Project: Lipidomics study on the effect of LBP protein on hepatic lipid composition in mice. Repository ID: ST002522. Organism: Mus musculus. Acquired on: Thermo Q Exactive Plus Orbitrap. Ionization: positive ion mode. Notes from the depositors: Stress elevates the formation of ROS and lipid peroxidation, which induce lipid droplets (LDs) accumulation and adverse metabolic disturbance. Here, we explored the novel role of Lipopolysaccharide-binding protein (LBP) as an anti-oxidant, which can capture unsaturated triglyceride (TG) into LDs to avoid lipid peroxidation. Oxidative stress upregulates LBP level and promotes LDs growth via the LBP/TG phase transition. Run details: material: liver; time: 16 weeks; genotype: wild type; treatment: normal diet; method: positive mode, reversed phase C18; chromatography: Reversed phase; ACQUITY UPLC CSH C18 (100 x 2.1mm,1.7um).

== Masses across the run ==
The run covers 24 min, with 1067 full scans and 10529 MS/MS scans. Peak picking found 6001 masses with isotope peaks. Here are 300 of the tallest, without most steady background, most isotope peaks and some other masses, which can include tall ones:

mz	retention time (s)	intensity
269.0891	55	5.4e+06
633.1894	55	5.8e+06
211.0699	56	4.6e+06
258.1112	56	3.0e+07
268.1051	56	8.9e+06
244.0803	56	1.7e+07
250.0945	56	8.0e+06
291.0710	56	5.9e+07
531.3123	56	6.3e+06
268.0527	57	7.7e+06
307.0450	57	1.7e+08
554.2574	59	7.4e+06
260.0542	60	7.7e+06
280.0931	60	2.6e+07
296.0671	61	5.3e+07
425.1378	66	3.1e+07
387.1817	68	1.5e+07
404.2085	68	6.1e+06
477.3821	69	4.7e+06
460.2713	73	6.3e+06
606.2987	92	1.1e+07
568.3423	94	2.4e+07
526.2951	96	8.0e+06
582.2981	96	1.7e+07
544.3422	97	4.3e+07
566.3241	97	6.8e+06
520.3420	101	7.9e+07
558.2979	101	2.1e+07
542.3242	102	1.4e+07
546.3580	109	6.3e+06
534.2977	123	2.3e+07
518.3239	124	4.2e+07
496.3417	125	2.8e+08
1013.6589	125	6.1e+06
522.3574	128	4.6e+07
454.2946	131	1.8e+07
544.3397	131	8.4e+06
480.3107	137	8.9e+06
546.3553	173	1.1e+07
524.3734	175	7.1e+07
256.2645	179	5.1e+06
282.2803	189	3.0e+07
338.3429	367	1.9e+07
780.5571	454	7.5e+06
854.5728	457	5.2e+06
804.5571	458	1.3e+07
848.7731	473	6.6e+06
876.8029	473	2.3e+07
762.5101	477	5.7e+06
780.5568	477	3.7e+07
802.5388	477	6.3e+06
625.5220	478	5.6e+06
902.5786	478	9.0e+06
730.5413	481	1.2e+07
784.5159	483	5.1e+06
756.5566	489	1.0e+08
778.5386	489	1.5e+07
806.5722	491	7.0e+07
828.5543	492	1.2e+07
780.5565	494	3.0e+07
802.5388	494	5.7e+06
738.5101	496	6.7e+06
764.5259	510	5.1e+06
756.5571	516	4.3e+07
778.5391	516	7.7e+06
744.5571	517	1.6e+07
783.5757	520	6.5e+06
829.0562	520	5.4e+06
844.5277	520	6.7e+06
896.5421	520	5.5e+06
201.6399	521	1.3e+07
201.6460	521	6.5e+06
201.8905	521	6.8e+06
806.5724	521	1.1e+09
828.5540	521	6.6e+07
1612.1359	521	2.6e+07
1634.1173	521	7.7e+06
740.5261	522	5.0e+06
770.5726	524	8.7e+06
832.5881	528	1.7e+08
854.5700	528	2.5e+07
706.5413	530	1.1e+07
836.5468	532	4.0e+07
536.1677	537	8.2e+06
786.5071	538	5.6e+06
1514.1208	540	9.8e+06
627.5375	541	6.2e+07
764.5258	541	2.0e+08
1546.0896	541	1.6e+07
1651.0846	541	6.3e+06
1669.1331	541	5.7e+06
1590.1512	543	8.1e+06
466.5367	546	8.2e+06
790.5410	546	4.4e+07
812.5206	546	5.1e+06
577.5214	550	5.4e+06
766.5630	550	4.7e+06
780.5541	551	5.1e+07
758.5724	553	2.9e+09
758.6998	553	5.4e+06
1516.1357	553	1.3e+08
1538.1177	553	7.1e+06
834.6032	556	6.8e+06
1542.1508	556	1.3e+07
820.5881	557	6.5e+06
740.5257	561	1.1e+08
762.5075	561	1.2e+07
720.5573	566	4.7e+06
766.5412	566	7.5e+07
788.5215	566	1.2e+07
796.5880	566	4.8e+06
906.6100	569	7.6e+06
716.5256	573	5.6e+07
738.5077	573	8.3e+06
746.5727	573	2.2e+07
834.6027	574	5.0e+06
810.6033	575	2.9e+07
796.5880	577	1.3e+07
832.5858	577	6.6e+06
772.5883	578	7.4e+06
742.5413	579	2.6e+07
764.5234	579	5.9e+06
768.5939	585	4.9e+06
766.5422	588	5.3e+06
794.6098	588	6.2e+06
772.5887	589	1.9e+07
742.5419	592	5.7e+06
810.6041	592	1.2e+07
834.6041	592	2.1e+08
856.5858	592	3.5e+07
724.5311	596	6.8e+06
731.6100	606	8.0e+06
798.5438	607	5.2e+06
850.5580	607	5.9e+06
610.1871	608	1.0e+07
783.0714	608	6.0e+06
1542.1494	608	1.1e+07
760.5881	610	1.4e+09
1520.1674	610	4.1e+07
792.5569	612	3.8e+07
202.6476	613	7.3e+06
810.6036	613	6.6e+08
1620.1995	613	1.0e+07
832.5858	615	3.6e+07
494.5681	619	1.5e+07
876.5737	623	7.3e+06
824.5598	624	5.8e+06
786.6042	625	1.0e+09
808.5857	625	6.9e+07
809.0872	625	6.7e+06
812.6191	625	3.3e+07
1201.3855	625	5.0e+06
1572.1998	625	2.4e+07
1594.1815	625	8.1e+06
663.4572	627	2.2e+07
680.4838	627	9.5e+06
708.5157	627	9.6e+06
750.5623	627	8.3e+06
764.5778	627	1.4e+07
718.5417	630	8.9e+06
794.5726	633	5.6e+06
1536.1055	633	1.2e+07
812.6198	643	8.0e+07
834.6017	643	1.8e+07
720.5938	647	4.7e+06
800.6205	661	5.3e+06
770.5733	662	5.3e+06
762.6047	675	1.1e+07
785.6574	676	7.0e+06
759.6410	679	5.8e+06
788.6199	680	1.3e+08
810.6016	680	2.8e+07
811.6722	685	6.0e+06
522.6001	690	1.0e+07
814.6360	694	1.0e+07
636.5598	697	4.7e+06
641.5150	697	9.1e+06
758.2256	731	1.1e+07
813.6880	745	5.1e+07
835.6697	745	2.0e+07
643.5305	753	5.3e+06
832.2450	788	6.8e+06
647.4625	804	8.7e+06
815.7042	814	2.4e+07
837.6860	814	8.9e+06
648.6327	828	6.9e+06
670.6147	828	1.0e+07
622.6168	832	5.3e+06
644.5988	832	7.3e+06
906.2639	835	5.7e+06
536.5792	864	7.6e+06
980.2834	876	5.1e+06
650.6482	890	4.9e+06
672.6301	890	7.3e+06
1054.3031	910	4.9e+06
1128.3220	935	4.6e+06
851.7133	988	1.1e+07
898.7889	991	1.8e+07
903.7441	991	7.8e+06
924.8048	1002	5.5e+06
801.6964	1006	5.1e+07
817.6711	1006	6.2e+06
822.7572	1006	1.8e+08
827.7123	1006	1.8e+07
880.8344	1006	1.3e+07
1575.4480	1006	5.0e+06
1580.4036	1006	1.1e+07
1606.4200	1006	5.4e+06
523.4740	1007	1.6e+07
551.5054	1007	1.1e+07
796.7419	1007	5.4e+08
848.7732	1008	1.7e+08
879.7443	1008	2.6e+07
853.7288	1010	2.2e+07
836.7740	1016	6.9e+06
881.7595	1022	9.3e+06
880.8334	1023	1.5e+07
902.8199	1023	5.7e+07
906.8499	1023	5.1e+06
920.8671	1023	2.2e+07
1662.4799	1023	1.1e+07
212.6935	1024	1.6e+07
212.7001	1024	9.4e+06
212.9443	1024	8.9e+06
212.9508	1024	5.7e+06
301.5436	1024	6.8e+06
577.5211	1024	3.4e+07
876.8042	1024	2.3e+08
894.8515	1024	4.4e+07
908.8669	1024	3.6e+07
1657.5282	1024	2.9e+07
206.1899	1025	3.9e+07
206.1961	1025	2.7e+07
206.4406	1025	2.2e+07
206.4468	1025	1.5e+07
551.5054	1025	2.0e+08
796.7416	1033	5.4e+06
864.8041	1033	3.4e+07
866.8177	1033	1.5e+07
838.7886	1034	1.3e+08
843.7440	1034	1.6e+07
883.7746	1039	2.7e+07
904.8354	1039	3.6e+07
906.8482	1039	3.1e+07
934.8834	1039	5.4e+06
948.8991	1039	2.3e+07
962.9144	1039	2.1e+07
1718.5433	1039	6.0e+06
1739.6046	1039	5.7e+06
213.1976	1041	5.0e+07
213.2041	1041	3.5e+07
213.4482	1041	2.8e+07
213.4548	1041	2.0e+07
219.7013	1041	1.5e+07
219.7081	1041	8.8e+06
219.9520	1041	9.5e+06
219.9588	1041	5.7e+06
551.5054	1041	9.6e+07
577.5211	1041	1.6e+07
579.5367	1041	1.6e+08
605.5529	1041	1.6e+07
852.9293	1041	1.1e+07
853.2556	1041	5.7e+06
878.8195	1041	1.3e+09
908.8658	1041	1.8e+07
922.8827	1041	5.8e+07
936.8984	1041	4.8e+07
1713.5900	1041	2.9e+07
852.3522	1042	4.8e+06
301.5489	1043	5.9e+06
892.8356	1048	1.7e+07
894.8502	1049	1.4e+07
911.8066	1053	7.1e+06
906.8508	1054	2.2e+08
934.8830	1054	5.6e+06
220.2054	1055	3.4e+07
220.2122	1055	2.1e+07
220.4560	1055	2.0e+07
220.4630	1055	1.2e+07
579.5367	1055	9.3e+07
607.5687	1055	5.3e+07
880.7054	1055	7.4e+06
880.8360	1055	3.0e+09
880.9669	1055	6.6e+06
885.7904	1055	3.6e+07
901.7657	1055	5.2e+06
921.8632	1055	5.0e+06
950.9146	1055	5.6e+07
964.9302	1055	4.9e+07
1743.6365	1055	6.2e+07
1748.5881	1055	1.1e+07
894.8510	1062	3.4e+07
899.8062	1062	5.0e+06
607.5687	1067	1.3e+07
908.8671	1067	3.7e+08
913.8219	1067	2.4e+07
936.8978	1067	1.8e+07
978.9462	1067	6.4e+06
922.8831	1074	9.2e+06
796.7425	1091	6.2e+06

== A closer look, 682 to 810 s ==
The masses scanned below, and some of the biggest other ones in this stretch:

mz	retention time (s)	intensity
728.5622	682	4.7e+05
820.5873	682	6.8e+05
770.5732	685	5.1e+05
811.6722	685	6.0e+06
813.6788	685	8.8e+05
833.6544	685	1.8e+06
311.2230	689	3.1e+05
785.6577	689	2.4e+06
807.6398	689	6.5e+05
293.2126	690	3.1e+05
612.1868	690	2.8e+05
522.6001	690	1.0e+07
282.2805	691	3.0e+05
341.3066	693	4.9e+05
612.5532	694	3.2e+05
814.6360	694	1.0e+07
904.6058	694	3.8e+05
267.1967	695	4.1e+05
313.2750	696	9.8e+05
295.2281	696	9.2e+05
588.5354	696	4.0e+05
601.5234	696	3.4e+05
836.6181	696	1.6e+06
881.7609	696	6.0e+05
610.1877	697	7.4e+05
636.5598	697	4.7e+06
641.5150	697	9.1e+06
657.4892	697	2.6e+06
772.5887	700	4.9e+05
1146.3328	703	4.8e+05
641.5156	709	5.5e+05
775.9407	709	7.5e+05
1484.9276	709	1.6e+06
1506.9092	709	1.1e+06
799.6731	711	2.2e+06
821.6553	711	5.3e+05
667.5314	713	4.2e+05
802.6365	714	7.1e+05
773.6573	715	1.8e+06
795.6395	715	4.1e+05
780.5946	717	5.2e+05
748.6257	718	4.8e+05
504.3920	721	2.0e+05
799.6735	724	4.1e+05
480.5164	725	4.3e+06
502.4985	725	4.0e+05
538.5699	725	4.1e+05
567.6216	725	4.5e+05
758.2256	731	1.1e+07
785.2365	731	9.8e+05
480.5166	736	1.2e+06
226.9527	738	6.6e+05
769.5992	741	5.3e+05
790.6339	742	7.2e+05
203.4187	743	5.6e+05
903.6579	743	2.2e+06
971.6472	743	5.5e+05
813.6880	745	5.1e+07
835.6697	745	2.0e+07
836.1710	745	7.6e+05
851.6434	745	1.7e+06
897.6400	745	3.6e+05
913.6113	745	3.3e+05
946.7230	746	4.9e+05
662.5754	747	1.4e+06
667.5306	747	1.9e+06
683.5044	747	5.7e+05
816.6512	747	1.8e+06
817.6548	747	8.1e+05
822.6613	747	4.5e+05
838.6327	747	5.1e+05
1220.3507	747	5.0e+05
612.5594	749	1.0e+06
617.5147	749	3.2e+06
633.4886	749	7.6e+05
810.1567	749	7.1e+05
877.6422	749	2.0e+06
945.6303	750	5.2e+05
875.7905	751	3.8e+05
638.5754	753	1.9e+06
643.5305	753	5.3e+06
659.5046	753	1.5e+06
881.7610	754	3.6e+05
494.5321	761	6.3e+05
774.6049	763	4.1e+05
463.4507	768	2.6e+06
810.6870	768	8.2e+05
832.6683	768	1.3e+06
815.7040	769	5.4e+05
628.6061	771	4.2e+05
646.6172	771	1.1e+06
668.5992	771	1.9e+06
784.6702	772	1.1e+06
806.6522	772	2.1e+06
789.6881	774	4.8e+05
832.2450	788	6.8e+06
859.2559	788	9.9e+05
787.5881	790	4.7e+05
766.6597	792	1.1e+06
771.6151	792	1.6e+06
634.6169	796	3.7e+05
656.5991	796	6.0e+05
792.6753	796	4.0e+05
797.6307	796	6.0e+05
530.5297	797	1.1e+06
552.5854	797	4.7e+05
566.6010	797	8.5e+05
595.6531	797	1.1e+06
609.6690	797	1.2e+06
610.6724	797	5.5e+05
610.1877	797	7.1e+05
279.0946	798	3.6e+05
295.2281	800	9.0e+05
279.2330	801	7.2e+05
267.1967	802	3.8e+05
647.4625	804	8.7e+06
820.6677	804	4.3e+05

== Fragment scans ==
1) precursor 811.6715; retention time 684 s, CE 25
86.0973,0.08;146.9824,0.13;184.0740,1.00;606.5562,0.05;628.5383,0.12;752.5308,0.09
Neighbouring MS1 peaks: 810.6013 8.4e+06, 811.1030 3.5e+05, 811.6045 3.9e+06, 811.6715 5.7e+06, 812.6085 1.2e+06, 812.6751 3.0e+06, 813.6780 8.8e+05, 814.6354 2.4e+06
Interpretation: Lipid SM 42:3;O2 (C47H91N2O6P, [M+H]+); chains and positions are not fixed.
Peak assignments: 86.0973: C5H12N+ | 184.0740: C5H15NO4P+

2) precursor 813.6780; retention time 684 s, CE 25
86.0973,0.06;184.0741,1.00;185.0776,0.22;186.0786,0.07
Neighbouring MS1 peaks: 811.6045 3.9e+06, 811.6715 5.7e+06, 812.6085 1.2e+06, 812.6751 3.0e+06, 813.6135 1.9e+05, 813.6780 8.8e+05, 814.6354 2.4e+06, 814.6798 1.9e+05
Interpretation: Tentatively the lipid SM 42:3;O2 (C47H91N2O6P, [M+H]+). The selected precursor is its M+2 isotope peak.

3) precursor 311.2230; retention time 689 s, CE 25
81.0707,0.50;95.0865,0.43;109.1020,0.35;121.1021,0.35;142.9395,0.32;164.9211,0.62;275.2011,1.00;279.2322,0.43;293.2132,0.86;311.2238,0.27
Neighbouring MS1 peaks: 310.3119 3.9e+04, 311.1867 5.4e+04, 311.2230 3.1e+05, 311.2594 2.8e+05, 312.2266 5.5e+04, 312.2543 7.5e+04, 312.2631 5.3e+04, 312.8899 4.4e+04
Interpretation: The ion is C18H31O4+. The spectrum may be mixed.
Peak assignments: 81.0707: C6H9+ | 95.0865: C7H11+ | 109.1020: C8H13+ | 121.1021: C9H13+ (loss of C9H18O4) | 293.2132: C18H29O3+ (loss of H2O) | 311.2238: precursor

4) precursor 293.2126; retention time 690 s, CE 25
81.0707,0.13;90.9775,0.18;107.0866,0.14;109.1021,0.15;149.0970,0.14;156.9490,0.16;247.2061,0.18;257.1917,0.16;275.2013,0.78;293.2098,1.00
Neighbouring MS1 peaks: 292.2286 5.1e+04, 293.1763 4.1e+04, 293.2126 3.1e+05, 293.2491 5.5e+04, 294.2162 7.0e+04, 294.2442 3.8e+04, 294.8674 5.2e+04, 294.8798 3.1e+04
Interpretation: Precursor loses 2 H2O to 257.1917. Low-mass fragments fit 149.0970 C10H13O+, 109.1021 C8H13+, 107.0866 C8H11+, 81.0707 C6H9+. Formula: undetermined. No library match.

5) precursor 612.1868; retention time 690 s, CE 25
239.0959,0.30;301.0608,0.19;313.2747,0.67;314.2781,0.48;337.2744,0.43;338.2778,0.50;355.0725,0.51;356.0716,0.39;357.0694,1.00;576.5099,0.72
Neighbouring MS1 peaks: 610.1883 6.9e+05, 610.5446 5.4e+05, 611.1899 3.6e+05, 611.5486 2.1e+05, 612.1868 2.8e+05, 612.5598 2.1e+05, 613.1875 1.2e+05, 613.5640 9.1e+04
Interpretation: Formula: undetermined. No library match.

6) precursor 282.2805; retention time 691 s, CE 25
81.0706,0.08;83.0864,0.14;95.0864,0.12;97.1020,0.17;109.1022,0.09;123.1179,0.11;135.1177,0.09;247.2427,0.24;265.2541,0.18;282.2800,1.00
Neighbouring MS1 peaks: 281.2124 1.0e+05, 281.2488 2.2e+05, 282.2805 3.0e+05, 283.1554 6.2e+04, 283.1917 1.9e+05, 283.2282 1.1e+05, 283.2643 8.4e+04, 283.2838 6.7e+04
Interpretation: The ion is C18H36NO+.
Peak assignments: 81.0706: C6H9+ | 83.0864: C6H11+ (loss of C12H25NO) | 95.0864: C7H11+ (loss of C11H25NO) | 97.1020: C7H13+ (loss of C11H23NO) | 109.1022: C8H13+ (loss of C10H23NO) | 123.1179: C9H15+ (loss of C9H21NO) | 135.1177: C10H15+ | 265.2541: C18H33O+ (loss of NH3) | 282.2800: precursor

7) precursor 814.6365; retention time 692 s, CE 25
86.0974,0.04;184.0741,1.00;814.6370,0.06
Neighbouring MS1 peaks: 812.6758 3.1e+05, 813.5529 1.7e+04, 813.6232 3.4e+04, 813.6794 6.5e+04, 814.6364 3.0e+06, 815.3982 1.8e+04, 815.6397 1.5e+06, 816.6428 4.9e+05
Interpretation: C46H89NO8P+; most likely C46H88NO8P as [M+H]+. No structure assigned. Likely class: Glycerophospholipids.
Peak assignments: 86.0974: C5H12N+ | 184.0741: C5H15NO4P+ | 814.6370: precursor

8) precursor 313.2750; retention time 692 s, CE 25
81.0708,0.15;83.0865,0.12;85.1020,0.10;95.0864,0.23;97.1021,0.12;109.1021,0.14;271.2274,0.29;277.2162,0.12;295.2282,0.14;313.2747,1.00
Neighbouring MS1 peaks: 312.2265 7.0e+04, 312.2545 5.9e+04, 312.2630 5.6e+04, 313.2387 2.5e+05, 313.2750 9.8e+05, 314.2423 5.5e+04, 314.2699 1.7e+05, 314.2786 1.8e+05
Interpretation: The ion is C19H37O3+. May be an in-source fragment.
Peak assignments: 81.0708: C6H9+ | 83.0865: C6H11+ | 85.1020: C6H13+ | 95.0864: C7H11+ | 97.1021: C7H13+ | 109.1021: C8H13+ | 313.2747: precursor

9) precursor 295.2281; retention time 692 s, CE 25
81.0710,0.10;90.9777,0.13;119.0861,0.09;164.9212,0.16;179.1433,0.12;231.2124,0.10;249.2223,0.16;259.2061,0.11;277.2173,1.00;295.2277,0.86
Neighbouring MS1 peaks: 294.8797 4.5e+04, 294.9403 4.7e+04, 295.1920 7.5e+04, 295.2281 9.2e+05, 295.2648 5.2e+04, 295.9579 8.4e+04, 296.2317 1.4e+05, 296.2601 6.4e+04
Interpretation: The ion is C18H31O3+.

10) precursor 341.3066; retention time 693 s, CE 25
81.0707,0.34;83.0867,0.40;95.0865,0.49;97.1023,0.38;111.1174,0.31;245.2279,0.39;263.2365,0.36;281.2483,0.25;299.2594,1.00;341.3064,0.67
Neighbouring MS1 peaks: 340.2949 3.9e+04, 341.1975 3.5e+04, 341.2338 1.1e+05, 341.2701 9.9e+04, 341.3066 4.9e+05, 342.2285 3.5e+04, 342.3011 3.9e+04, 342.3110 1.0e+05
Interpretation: C21H41O3+; most likely C21H40O3 as [M+H]+. No structure assigned.
Peak assignments: 81.0707: C6H9+ | 83.0867: C6H11+ | 95.0865: C7H11+ | 97.1023: C7H13+ | 111.1174: C8H15+ | 245.2279: C18H29+ | 341.3064: precursor

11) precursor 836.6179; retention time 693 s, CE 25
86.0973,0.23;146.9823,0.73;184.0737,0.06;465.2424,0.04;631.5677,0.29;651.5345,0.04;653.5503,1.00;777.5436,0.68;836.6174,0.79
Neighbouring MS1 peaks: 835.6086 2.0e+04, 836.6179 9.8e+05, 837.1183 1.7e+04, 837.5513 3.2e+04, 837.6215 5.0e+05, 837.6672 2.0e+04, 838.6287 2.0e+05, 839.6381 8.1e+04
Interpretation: Comes out with scan 7, and the two masses fit one molecule, C46H88NO8P, as [M+H]+ there and [M+Na]+ here. So this ion is probably C46H88NNaO8P+.

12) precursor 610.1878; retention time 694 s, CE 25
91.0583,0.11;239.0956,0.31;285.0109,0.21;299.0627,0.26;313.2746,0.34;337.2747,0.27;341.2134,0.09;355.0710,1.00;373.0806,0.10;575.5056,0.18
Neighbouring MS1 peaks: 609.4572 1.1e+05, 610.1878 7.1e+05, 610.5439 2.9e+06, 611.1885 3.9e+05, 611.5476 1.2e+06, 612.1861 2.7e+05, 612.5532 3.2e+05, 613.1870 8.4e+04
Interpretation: Likely siloxane background ion. The spectrum may be mixed.

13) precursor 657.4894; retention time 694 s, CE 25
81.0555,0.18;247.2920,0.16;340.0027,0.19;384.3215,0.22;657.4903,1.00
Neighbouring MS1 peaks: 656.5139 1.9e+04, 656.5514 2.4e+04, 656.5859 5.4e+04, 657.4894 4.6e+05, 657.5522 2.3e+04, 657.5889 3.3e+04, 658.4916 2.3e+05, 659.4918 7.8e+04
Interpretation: The ion is C39H70KO5+. This ion alone may not settle the call.

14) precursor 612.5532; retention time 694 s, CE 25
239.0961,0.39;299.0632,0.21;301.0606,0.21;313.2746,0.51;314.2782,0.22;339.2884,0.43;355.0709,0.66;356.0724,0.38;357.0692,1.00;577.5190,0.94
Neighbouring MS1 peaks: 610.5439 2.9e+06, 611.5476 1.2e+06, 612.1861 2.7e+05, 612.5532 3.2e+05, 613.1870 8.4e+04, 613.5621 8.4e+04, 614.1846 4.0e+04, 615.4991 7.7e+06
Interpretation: Precursor loses H2O + NH3 to 577.5190. Formula: undetermined. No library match.

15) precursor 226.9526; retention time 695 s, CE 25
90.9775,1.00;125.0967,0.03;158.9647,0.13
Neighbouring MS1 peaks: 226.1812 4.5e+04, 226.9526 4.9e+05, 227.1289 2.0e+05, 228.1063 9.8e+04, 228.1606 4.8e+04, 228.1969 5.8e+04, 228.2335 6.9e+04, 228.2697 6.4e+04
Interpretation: Likely salt cluster ion.

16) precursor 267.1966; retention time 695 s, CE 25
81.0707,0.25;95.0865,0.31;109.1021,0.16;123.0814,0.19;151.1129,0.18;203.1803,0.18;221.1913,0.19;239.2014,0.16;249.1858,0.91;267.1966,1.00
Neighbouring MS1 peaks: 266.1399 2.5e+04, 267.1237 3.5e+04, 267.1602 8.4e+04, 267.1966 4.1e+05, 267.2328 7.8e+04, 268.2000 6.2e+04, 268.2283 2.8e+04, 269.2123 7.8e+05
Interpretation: The ion is C16H27O3+.
Peak assignments: 81.0707: C6H9+ (loss of C10H18O3) | 95.0865: C7H11+ (loss of C9H16O3) | 109.1021: C8H13+ (loss of C8H14O3) | 123.0814: C8H11O+ (loss of C8H16O2) | 151.1129: C10H15O+ (loss of C6H12O2) | 203.1803: C15H23+ (loss of CH2O2 + H2O) | 221.1913: C15H25O+ (loss of CH2O2) | 267.1966: precursor

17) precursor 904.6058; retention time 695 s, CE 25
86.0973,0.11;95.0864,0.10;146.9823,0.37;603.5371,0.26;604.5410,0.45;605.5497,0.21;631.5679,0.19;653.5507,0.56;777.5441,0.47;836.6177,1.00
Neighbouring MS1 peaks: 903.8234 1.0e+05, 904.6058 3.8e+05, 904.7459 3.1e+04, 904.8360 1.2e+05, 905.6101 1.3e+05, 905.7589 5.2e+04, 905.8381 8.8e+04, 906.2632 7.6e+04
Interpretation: Low-mass fragments fit 95.0864 C7H11+, 86.0973 C5H12N+. Formula: undetermined. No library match.

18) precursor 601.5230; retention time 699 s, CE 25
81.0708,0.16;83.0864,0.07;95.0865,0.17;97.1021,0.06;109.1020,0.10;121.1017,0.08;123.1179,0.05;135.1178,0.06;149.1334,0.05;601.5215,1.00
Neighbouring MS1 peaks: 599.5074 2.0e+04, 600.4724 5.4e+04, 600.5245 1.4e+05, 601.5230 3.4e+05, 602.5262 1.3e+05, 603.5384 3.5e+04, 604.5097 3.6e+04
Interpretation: C39H69O4+; most likely C39H70O5 as [M+H-H2O]+. No structure assigned.
Peak assignments: 81.0708: C6H9+ | 83.0864: C6H11+ | 95.0865: C7H11+ | 97.1021: C7H13+ | 109.1020: C8H13+ | 121.1017: C9H13+ | 123.1179: C9H15+ | 135.1178: C10H15+ | 149.1334: C11H17+ | 601.5215: precursor

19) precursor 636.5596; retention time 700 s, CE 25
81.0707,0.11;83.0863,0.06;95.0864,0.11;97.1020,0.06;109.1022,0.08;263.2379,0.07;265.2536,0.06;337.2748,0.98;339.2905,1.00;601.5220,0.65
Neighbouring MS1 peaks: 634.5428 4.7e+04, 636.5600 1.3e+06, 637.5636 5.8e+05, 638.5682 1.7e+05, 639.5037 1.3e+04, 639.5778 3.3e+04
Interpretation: Comes out with scan 13, and together they fit one molecule, C39H70O5, as [M+K]+ there and [M+NH4]+ here. Lipid: DG 18:1_18:2 (C39H70O5, [M+NH4]+).
Peak assignments: 81.0707: C6H9+ | 83.0863: C6H11+ | 95.0864: C7H11+ | 97.1020: C7H13+ | 109.1022: C8H13+ | 601.5220: C39H69O4+ (loss of H2O + NH3)

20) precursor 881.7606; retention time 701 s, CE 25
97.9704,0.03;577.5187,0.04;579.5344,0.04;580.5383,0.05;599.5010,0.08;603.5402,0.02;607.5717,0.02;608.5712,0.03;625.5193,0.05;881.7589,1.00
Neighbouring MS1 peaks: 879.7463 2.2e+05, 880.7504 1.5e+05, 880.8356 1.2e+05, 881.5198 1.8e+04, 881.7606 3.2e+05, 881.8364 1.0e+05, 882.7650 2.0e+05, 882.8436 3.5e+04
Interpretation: Formula: undetermined. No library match.

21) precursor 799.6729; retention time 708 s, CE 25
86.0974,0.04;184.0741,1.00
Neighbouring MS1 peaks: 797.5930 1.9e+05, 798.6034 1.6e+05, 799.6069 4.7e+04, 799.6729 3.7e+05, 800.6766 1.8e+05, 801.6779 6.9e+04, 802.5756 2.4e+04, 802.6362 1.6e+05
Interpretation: Lipid SM 41:2;O2 (C46H91N2O6P, [M+H]+); chains and positions are not fixed.
Peak assignments: 86.0974: C5H12N+ | 184.0741: C5H15NO4P+

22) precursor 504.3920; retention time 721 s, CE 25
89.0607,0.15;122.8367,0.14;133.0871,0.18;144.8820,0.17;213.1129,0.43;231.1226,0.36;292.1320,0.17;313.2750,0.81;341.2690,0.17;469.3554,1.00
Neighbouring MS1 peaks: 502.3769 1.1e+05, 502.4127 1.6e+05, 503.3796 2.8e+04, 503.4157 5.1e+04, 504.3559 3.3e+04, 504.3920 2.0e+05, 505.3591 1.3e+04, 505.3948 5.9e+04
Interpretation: Precursor loses H2O + NH3 to 469.3554. Low-mass fragments fit 133.0871 C6H13O3+, 89.0607 C4H9O2+. Formula: undetermined. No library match.

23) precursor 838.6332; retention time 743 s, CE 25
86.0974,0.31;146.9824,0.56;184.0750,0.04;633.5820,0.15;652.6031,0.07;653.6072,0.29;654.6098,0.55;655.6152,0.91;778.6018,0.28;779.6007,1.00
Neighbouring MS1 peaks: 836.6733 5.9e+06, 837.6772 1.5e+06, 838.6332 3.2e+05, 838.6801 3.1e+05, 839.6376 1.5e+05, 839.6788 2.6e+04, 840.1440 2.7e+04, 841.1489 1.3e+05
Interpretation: Lipid PC 38:1 (C46H90NO8P, [M+Na]+); chains and positions are not fixed. This ion alone may not settle the call.
Peak assignments: 86.0974: C5H12N+ | 146.9824: C2H5NaO4P+ | 654.6098: C40H80NO5+ (loss of C6H10NaO3P)

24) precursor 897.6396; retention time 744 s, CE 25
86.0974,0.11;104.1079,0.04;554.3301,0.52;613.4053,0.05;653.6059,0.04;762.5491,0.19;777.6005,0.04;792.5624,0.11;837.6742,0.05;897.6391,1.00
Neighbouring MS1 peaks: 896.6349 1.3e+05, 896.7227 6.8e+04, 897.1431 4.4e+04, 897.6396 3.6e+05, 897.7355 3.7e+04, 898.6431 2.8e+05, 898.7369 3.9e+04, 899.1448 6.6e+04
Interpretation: Low-mass fragments fit 104.1079 C5H14NO+, 86.0974 C5H12N+. Formula: undetermined. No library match.

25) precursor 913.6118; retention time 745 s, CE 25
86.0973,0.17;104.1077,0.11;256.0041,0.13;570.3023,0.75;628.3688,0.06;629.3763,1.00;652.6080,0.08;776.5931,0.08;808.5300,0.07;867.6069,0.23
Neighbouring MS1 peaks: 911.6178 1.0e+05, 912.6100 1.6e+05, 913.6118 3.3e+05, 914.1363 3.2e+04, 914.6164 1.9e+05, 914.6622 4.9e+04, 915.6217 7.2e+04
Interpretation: Low-mass fragments fit 104.1077 C5H14NO+, 86.0973 C5H12N+. Formula: undetermined. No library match.

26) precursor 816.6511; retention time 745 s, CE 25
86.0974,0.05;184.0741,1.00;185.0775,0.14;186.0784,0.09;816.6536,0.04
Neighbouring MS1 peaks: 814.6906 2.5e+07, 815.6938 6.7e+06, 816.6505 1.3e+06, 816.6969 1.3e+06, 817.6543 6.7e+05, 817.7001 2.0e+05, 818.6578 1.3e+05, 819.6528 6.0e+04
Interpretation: Elutes with scan 23, and the two masses fit one molecule, C46H90NO8P, as [M+Na]+ there and [M+H]+ here. That would make the ion C46H91NO8P+.
Peak assignments: 86.0974: C5H12N+ | 184.0741: C5H15NO4P+ | 816.6536: precursor

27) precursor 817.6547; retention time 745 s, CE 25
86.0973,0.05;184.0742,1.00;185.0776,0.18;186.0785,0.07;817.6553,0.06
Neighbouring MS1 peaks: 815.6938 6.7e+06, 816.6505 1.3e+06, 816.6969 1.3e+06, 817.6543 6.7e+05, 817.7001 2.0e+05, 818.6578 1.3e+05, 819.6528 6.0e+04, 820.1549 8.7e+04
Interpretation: Lipid PC 38:1 (C46H90NO8P, [M+H]+); chains and positions are not fixed. The selected precursor is its M+1 isotope peak.

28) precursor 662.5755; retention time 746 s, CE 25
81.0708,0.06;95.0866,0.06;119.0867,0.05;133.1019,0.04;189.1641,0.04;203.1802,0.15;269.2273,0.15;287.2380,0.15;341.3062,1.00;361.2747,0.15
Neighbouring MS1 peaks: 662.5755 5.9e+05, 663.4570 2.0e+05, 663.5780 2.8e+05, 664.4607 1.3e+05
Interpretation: Best ion formula, uncertain: C41H76NO5+.

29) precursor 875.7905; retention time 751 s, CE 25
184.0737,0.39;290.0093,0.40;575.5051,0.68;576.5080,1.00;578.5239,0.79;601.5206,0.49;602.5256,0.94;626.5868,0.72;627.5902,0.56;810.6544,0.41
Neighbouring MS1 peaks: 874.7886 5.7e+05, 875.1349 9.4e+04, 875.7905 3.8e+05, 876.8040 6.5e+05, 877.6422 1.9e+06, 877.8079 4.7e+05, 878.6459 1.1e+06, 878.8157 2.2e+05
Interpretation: Formula: undetermined. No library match.

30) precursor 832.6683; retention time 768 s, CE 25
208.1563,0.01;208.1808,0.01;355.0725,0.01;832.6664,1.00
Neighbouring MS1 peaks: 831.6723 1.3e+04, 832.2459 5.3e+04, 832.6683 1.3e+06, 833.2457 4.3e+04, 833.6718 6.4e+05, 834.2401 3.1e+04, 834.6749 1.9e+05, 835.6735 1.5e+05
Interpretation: Lipid HexCer 42:2;O2 (C48H91NO8, [M+Na]+); chains and positions are not fixed. This ion alone may not settle the call.
Peak assignments: 208.1563: C9H22NO4+ | 832.6664: precursor

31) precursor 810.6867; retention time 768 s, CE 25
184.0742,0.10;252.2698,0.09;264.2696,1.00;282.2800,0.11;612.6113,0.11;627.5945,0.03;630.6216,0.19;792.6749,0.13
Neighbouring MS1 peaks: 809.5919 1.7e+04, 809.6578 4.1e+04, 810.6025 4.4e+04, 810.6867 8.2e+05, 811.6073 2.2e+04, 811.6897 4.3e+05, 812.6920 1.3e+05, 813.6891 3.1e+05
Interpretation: Comes out with scan 30, and together they fit one molecule, C48H91NO8, as [M+Na]+ there and [M+H]+ here. The fragments point to hexosylceramide: HexCer 18:1;O2/24:1, C48H91NO8, [M+H]+.
Peak assignments: 252.2698: C17H34N+ | 612.6113: C42H78NO+ (loss of C6H14O7) | 630.6216: C42H80NO2+ (loss of C6H12O6) | 792.6749: C48H90NO7+ (loss of H2O)

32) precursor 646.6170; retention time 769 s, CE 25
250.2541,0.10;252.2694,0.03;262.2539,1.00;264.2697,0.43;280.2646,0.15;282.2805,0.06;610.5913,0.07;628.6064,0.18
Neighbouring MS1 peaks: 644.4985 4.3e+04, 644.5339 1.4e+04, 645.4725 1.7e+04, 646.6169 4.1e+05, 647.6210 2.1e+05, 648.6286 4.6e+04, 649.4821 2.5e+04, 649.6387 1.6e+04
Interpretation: [M+H]+ of Cer 42:3;O2, C42H79NO3 (rule-based lipid annotation).
Peak assignments: 250.2541: C17H32N+ | 282.2805: C18H36NO+ | 628.6064: C42H78NO2+ (loss of H2O)

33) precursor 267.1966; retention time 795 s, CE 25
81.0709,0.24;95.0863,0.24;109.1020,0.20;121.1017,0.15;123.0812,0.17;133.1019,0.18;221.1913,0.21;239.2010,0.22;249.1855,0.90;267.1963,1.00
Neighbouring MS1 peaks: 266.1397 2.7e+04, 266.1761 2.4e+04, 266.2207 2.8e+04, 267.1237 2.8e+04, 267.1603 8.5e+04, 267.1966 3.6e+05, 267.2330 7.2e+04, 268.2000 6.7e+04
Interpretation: The ion is C16H27O3+.
Peak assignments: 81.0709: C6H9+ (loss of C10H18O3) | 95.0863: C7H11+ (loss of C9H16O3) | 109.1020: C8H13+ (loss of C8H14O3) | 121.1017: C9H13+ (loss of C7H14O3) | 123.0812: C8H11O+ (loss of C8H16O2) | 133.1019: C10H13+ (loss of C6H14O3) | 221.1913: C15H25O+ (loss of CH2O2) | 267.1963: precursor

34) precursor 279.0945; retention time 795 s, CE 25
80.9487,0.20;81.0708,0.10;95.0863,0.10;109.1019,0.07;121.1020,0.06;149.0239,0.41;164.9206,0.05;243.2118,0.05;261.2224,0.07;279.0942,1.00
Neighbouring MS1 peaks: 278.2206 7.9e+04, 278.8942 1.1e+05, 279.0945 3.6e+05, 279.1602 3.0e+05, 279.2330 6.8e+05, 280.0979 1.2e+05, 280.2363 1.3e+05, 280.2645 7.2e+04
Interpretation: Best ion formula, uncertain: C18H16OP+. A better scan would help confirm this. The spectrum may be mixed.

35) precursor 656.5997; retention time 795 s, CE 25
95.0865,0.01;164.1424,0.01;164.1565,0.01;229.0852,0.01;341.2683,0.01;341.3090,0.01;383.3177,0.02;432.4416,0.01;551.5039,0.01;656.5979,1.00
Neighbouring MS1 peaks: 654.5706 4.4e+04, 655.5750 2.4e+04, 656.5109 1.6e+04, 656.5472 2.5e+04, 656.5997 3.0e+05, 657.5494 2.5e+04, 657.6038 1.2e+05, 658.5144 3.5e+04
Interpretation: Likely the lipid Cer 41:2;O2 (C41H79NO3, [M+Na]+). This ion alone may not settle the call.
Peak assignments: 95.0865: C7H11+ | 164.1424: C9H19NNa+ | 341.3090: C21H41O3+ | 656.5979: precursor

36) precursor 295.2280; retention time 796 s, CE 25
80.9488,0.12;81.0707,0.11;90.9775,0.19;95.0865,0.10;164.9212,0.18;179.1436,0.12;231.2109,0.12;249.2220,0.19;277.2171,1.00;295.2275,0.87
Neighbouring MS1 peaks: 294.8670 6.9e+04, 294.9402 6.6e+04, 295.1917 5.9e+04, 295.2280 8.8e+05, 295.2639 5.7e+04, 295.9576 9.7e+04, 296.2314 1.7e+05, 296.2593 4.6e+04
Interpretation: The ion is C18H31O3+.

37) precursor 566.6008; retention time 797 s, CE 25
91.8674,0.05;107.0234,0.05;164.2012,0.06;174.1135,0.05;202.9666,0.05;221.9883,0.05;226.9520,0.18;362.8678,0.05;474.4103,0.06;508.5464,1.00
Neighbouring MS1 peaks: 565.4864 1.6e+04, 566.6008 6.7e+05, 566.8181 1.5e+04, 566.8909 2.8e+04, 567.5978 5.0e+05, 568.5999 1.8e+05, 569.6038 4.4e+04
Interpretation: Likely inorganic or metal-containing ion.

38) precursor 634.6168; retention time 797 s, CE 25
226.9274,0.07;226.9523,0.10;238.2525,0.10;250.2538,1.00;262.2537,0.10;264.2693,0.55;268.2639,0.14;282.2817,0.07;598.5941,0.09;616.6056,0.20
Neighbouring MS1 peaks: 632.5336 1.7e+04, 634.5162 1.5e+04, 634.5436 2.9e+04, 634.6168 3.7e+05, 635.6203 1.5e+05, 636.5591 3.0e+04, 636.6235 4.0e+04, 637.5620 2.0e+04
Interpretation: Comes out with scan 35, and the two masses fit one molecule, C41H79NO3, as [M+Na]+ there and [M+H]+ here. Level 3: Cer 41:2;O2 | C41H79NO3 | [M+H]+.
Peak assignments: 282.2817: C18H36NO+ | 616.6056: C41H78NO2+ (loss of H2O)

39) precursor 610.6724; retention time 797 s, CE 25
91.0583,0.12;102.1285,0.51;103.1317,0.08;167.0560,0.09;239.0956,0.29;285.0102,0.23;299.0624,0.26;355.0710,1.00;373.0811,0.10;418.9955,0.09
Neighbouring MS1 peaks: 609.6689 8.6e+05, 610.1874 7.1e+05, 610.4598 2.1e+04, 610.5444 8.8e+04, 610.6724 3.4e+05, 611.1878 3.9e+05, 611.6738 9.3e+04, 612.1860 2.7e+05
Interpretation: Likely siloxane background ion. The spectrum may be mixed.

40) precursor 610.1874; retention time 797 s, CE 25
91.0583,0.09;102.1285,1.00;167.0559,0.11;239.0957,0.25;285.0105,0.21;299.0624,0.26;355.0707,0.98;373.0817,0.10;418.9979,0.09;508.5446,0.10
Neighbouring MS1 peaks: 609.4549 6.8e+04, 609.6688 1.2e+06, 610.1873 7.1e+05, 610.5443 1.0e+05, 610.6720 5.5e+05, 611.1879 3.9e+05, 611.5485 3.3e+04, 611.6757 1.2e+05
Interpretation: Likely siloxane background ion. A better scan would help confirm this.

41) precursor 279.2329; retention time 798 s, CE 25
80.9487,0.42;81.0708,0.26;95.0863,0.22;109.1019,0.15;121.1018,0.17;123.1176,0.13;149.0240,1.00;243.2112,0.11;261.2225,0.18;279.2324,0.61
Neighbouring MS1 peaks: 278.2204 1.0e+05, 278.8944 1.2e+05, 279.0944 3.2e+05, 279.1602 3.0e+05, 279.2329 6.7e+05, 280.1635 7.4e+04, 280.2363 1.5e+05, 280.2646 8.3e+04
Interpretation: The ion is C18H31O2+. May be an in-source fragment. The spectrum may be mixed.

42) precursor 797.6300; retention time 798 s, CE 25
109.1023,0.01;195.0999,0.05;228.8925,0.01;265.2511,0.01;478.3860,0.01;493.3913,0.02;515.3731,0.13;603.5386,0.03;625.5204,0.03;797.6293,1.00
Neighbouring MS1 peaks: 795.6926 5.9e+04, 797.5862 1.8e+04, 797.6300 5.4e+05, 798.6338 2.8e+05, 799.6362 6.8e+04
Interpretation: Best ion formula, uncertain: C48H86NaO7+.
Peak assignments: 109.1023: C8H13+ | 195.0999: C9H16NaO3+ | 515.3731: C30H52NaO5+ | 625.5204: C39H70NaO4+ (loss of C9H16O3) | 797.6293: precursor

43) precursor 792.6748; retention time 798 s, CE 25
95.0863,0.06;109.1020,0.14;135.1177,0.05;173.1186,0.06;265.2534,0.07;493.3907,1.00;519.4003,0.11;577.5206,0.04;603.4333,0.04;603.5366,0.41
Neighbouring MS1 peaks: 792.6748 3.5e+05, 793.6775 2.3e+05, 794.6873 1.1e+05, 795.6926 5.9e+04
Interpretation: The ion is C48H90NO7+. A better scan would help confirm this.

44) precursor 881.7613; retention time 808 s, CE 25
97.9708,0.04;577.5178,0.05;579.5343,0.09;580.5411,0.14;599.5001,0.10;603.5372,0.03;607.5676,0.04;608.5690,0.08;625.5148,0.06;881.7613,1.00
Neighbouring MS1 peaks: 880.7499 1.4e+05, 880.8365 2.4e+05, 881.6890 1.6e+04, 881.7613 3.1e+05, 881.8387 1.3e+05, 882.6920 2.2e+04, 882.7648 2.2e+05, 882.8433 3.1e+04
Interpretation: The ion is C55H102NaO6+. A better scan would help confirm this.

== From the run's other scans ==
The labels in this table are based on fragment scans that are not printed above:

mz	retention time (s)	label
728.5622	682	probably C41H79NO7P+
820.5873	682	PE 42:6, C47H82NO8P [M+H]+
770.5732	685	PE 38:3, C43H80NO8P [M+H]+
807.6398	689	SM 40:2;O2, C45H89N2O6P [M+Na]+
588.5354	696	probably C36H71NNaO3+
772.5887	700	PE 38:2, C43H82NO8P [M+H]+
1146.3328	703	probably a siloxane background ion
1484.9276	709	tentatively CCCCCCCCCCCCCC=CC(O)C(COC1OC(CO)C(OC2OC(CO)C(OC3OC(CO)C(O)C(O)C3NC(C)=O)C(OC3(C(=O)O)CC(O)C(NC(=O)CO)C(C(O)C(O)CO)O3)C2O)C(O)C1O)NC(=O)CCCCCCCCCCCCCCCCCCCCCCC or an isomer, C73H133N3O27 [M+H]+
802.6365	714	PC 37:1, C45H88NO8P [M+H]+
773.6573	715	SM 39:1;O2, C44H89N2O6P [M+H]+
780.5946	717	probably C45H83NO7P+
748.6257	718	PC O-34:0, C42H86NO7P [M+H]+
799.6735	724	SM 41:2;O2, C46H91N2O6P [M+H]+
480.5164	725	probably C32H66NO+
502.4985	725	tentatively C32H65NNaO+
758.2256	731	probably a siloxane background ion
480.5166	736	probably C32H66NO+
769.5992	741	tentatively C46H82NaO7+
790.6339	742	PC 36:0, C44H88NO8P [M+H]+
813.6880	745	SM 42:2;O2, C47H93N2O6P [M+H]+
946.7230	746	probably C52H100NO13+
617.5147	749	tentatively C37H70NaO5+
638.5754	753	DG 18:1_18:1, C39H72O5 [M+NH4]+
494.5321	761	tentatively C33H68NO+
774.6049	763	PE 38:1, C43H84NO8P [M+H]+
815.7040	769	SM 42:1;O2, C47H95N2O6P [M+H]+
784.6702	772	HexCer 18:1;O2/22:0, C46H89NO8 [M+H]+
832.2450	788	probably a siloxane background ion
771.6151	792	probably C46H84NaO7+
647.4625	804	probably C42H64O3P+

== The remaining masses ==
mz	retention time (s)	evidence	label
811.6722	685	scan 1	SM 42:3;O2, C47H91N2O6P [M+H]+
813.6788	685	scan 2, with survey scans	probably an isotope peak of 811.6722
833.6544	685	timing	probably [M+Na]+ of the molecule that gives 811.6722 (SM 42:3;O2)
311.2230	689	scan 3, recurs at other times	C18H31O4+ (the spectrum may be mixed) (perhaps background, or a peak's tail)
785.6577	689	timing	probably [M+H]+ of the molecule that gives 807.6398 (SM 40:2;O2)
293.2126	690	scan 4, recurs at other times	unknown (perhaps background, or a peak's tail)
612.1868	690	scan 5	unknown
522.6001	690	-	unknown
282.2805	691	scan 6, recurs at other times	C18H36NO+ (perhaps background, or a peak's tail)
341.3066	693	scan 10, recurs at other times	probably C21H40O3 [M+H]+ (perhaps background, or a peak's tail)
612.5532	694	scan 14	unknown
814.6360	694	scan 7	probably C46H88NO8P [M+H]+
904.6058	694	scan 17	unknown
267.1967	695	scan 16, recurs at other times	C16H27O3+ (perhaps background, or a peak's tail)
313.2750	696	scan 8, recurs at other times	C19H37O3+ (perhaps background, or a peak's tail)
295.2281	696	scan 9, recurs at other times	probably C18H31O3+ (perhaps background, or a peak's tail)
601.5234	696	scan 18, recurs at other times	probably C39H70O5 [M+H-H2O]+ (perhaps background, or a peak's tail)
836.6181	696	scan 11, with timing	probably [M+Na]+ of the molecule that gives 814.6360 (C46H88NO8P)
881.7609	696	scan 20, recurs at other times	unknown (perhaps background, or a peak's tail)
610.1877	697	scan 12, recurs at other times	probably a siloxane background ion (perhaps background, or a peak's tail)
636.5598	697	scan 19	DG 18:1_18:2, C39H70O5 [M+NH4]+
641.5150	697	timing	probably [M+Na]+ of the molecule that gives 636.5598 (DG 18:1_18:2)
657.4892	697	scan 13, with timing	probably [M+K]+ of the molecule that gives 636.5598 (DG 18:1_18:2)
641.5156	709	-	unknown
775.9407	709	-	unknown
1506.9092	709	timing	probably [M+Na]+ of the molecule that gives 1484.9276 (C73H133N3O27)
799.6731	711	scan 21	SM 41:2;O2, C46H91N2O6P [M+H]+
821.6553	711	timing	probably [M+Na]+ of the molecule that gives 799.6731 (SM 41:2;O2)
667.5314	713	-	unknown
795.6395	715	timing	probably [M+Na]+ of the molecule that gives 773.6573 (SM 39:1;O2)
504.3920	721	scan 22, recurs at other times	unknown (perhaps background, or a peak's tail)
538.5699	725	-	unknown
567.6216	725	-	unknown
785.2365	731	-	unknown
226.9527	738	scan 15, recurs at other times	probably a salt cluster ion (perhaps background, or a peak's tail)
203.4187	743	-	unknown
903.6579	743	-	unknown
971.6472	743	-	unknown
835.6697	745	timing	probably [M+Na]+ of the molecule that gives 813.6880 (SM 42:2;O2)
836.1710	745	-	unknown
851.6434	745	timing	probably [M+K]+ of the molecule that gives 813.6880 (SM 42:2;O2)
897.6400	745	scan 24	unknown
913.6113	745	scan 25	unknown
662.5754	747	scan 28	tentatively C41H76NO5+, which with 667.5306 and 683.5044 fits [M+NH4]+ of C41H72O5
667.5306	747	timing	probably [M+Na]+ of the molecule that gives 662.5754 (tentatively C41H72O5)
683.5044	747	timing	probably [M+K]+ of the molecule that gives 662.5754 (tentatively C41H72O5)
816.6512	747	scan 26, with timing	probably [M+H]+ of the molecule that gives 838.6327 (likely PC 38:1)
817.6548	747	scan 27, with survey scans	probably an isotope peak of 816.6512
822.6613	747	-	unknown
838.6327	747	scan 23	likely PC 38:1, C46H90NO8P [M+Na]+
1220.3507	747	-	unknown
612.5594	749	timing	probably [M+NH4]+ of the molecule that gives 617.5147 (tentatively C37H70O5)
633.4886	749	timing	probably [M+K]+ of the molecule that gives 617.5147 (tentatively C37H70O5)
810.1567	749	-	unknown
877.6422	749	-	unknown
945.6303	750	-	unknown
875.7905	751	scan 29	unknown
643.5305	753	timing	probably [M+Na]+ of the molecule that gives 638.5754 (DG 18:1_18:1)
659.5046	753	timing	probably [M+K]+ of the molecule that gives 638.5754 (DG 18:1_18:1)
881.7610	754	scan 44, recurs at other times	probably C55H102NaO6+ (perhaps background, or a peak's tail)
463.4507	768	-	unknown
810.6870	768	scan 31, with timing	probably [M+H]+ of the molecule that gives 832.6683 (likely HexCer 42:2;O2)
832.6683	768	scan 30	likely HexCer 42:2;O2, C48H91NO8 [M+Na]+
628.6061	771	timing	probably [M+H-H2O]+ of the molecule that gives 646.6172 (Cer 42:3;O2)
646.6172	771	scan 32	Cer 42:3;O2, C42H79NO3 [M+H]+
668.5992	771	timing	probably [M+Na]+ of the molecule that gives 646.6172 (Cer 42:3;O2)
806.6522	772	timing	probably [M+Na]+ of the molecule that gives 784.6702 (HexCer 18:1;O2/22:0)
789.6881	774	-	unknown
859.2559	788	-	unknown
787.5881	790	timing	probably [M+K]+ of the molecule that gives 771.6151 (C46H84O7)
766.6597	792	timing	probably [M+NH4]+ of the molecule that gives 771.6151 (C46H84O7)
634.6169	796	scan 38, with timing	probably [M+H]+ of the molecule that gives 656.5991 (likely Cer 41:2;O2)
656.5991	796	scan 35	likely Cer 41:2;O2, C41H79NO3 [M+Na]+
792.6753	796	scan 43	probably C48H90NO7+
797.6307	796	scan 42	tentatively C48H86NaO7+
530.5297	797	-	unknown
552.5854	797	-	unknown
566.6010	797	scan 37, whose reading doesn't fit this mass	unknown
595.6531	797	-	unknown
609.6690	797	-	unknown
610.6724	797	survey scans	probably an isotope peak of 609.6690
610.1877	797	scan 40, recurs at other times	probably a siloxane background ion (perhaps background, or a peak's tail)
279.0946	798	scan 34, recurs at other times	tentatively C18H16OP+ (the spectrum may be mixed) (perhaps background, or a peak's tail)
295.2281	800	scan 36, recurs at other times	probably C18H31O3+ (perhaps background, or a peak's tail)
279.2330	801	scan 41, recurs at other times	probably C18H31O2+ (the spectrum may be mixed) (perhaps background, or a peak's tail)
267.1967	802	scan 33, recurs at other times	C16H27O3+ (perhaps background, or a peak's tail)
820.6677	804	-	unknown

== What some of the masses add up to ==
- At 685 s, 2 masses probably come from one molecule, SM 42:3;O2 (C47H91N2O6P): 811.6722 [M+H]+ and 833.6544 [M+Na]+.
- At 689 s, 2 masses probably come from one molecule, SM 40:2;O2 (C45H89N2O6P): 807.6398 [M+Na]+ and 785.6577 [M+H]+.
- At 694 s, 2 masses probably come from one molecule, C46H88NO8P: 814.6360 [M+H]+ and 836.6181 [M+Na]+.
- At 697 s, 3 masses probably come from one molecule, DG 18:1_18:2 (C39H70O5): 636.5598 [M+NH4]+, 641.5150 [M+Na]+ and 657.4892 [M+K]+.
- At 709 s, 2 masses probably come from one molecule, tentatively CCCCCCCCCCCCCC=CC(O)C(COC1OC(CO)C(OC2OC(CO)C(OC3OC(CO)C(O)C(O)C3NC(C)=O)C(OC3(C(=O)O)CC(O)C(NC(=O)CO)C(C(O)C(O)CO)O3)C2O)C(O)C1O)NC(=O)CCCCCCCCCCCCCCCCCCCCCCC or an isomer (C73H133N3O27): 1484.9276 [M+H]+ and 1506.9092 [M+Na]+.
- At 711 s, 2 masses probably come from one molecule, SM 41:2;O2 (C46H91N2O6P): 799.6731 [M+H]+ and 821.6553 [M+Na]+.
- At 715 s, 2 masses probably come from one molecule, SM 39:1;O2 (C44H89N2O6P): 773.6573 [M+H]+ and 795.6395 [M+Na]+.
- At 745 s, 3 masses probably come from one molecule, SM 42:2;O2 (C47H93N2O6P): 813.6880 [M+H]+, 835.6697 [M+Na]+ and 851.6434 [M+K]+.
- At 747 s, 2 masses probably come from one molecule, likely PC 38:1 (C46H90NO8P): 838.6327 [M+Na]+ and 816.6512 [M+H]+.
- At 747 s, 3 masses probably come from one molecule, C41H72O5: 662.5754 [M+NH4]+, 667.5306 [M+Na]+ and 683.5044 [M+K]+.
- At 749 s, 3 masses probably come from one molecule, C37H70O5: 617.5147 [M+Na]+, 612.5594 [M+NH4]+ and 633.4886 [M+K]+.
- At 753 s, 3 masses probably come from one molecule, DG 18:1_18:1 (C39H72O5): 638.5754 [M+NH4]+, 643.5305 [M+Na]+ and 659.5046 [M+K]+.
- At 768 s, 2 masses probably come from one molecule, likely HexCer 42:2;O2 (C48H91NO8): 832.6683 [M+Na]+ and 810.6870 [M+H]+.
- At 771 s, 3 masses probably come from one molecule, Cer 42:3;O2 (C42H79NO3): 646.6172 [M+H]+, 668.5992 [M+Na]+ and 628.6061 [M+H-H2O]+.
- At 772 s, 2 masses probably come from one molecule, HexCer 18:1;O2/22:0 (C46H89NO8): 784.6702 [M+H]+ and 806.6522 [M+Na]+.
- At 792 s, 3 masses probably come from one molecule, C46H84O7: 771.6151 [M+Na]+, 766.6597 [M+NH4]+ and 787.5881 [M+K]+.
- At 796 s, 2 masses probably come from one molecule, likely Cer 41:2;O2 (C41H79NO3): 656.5991 [M+Na]+ and 634.6169 [M+H]+.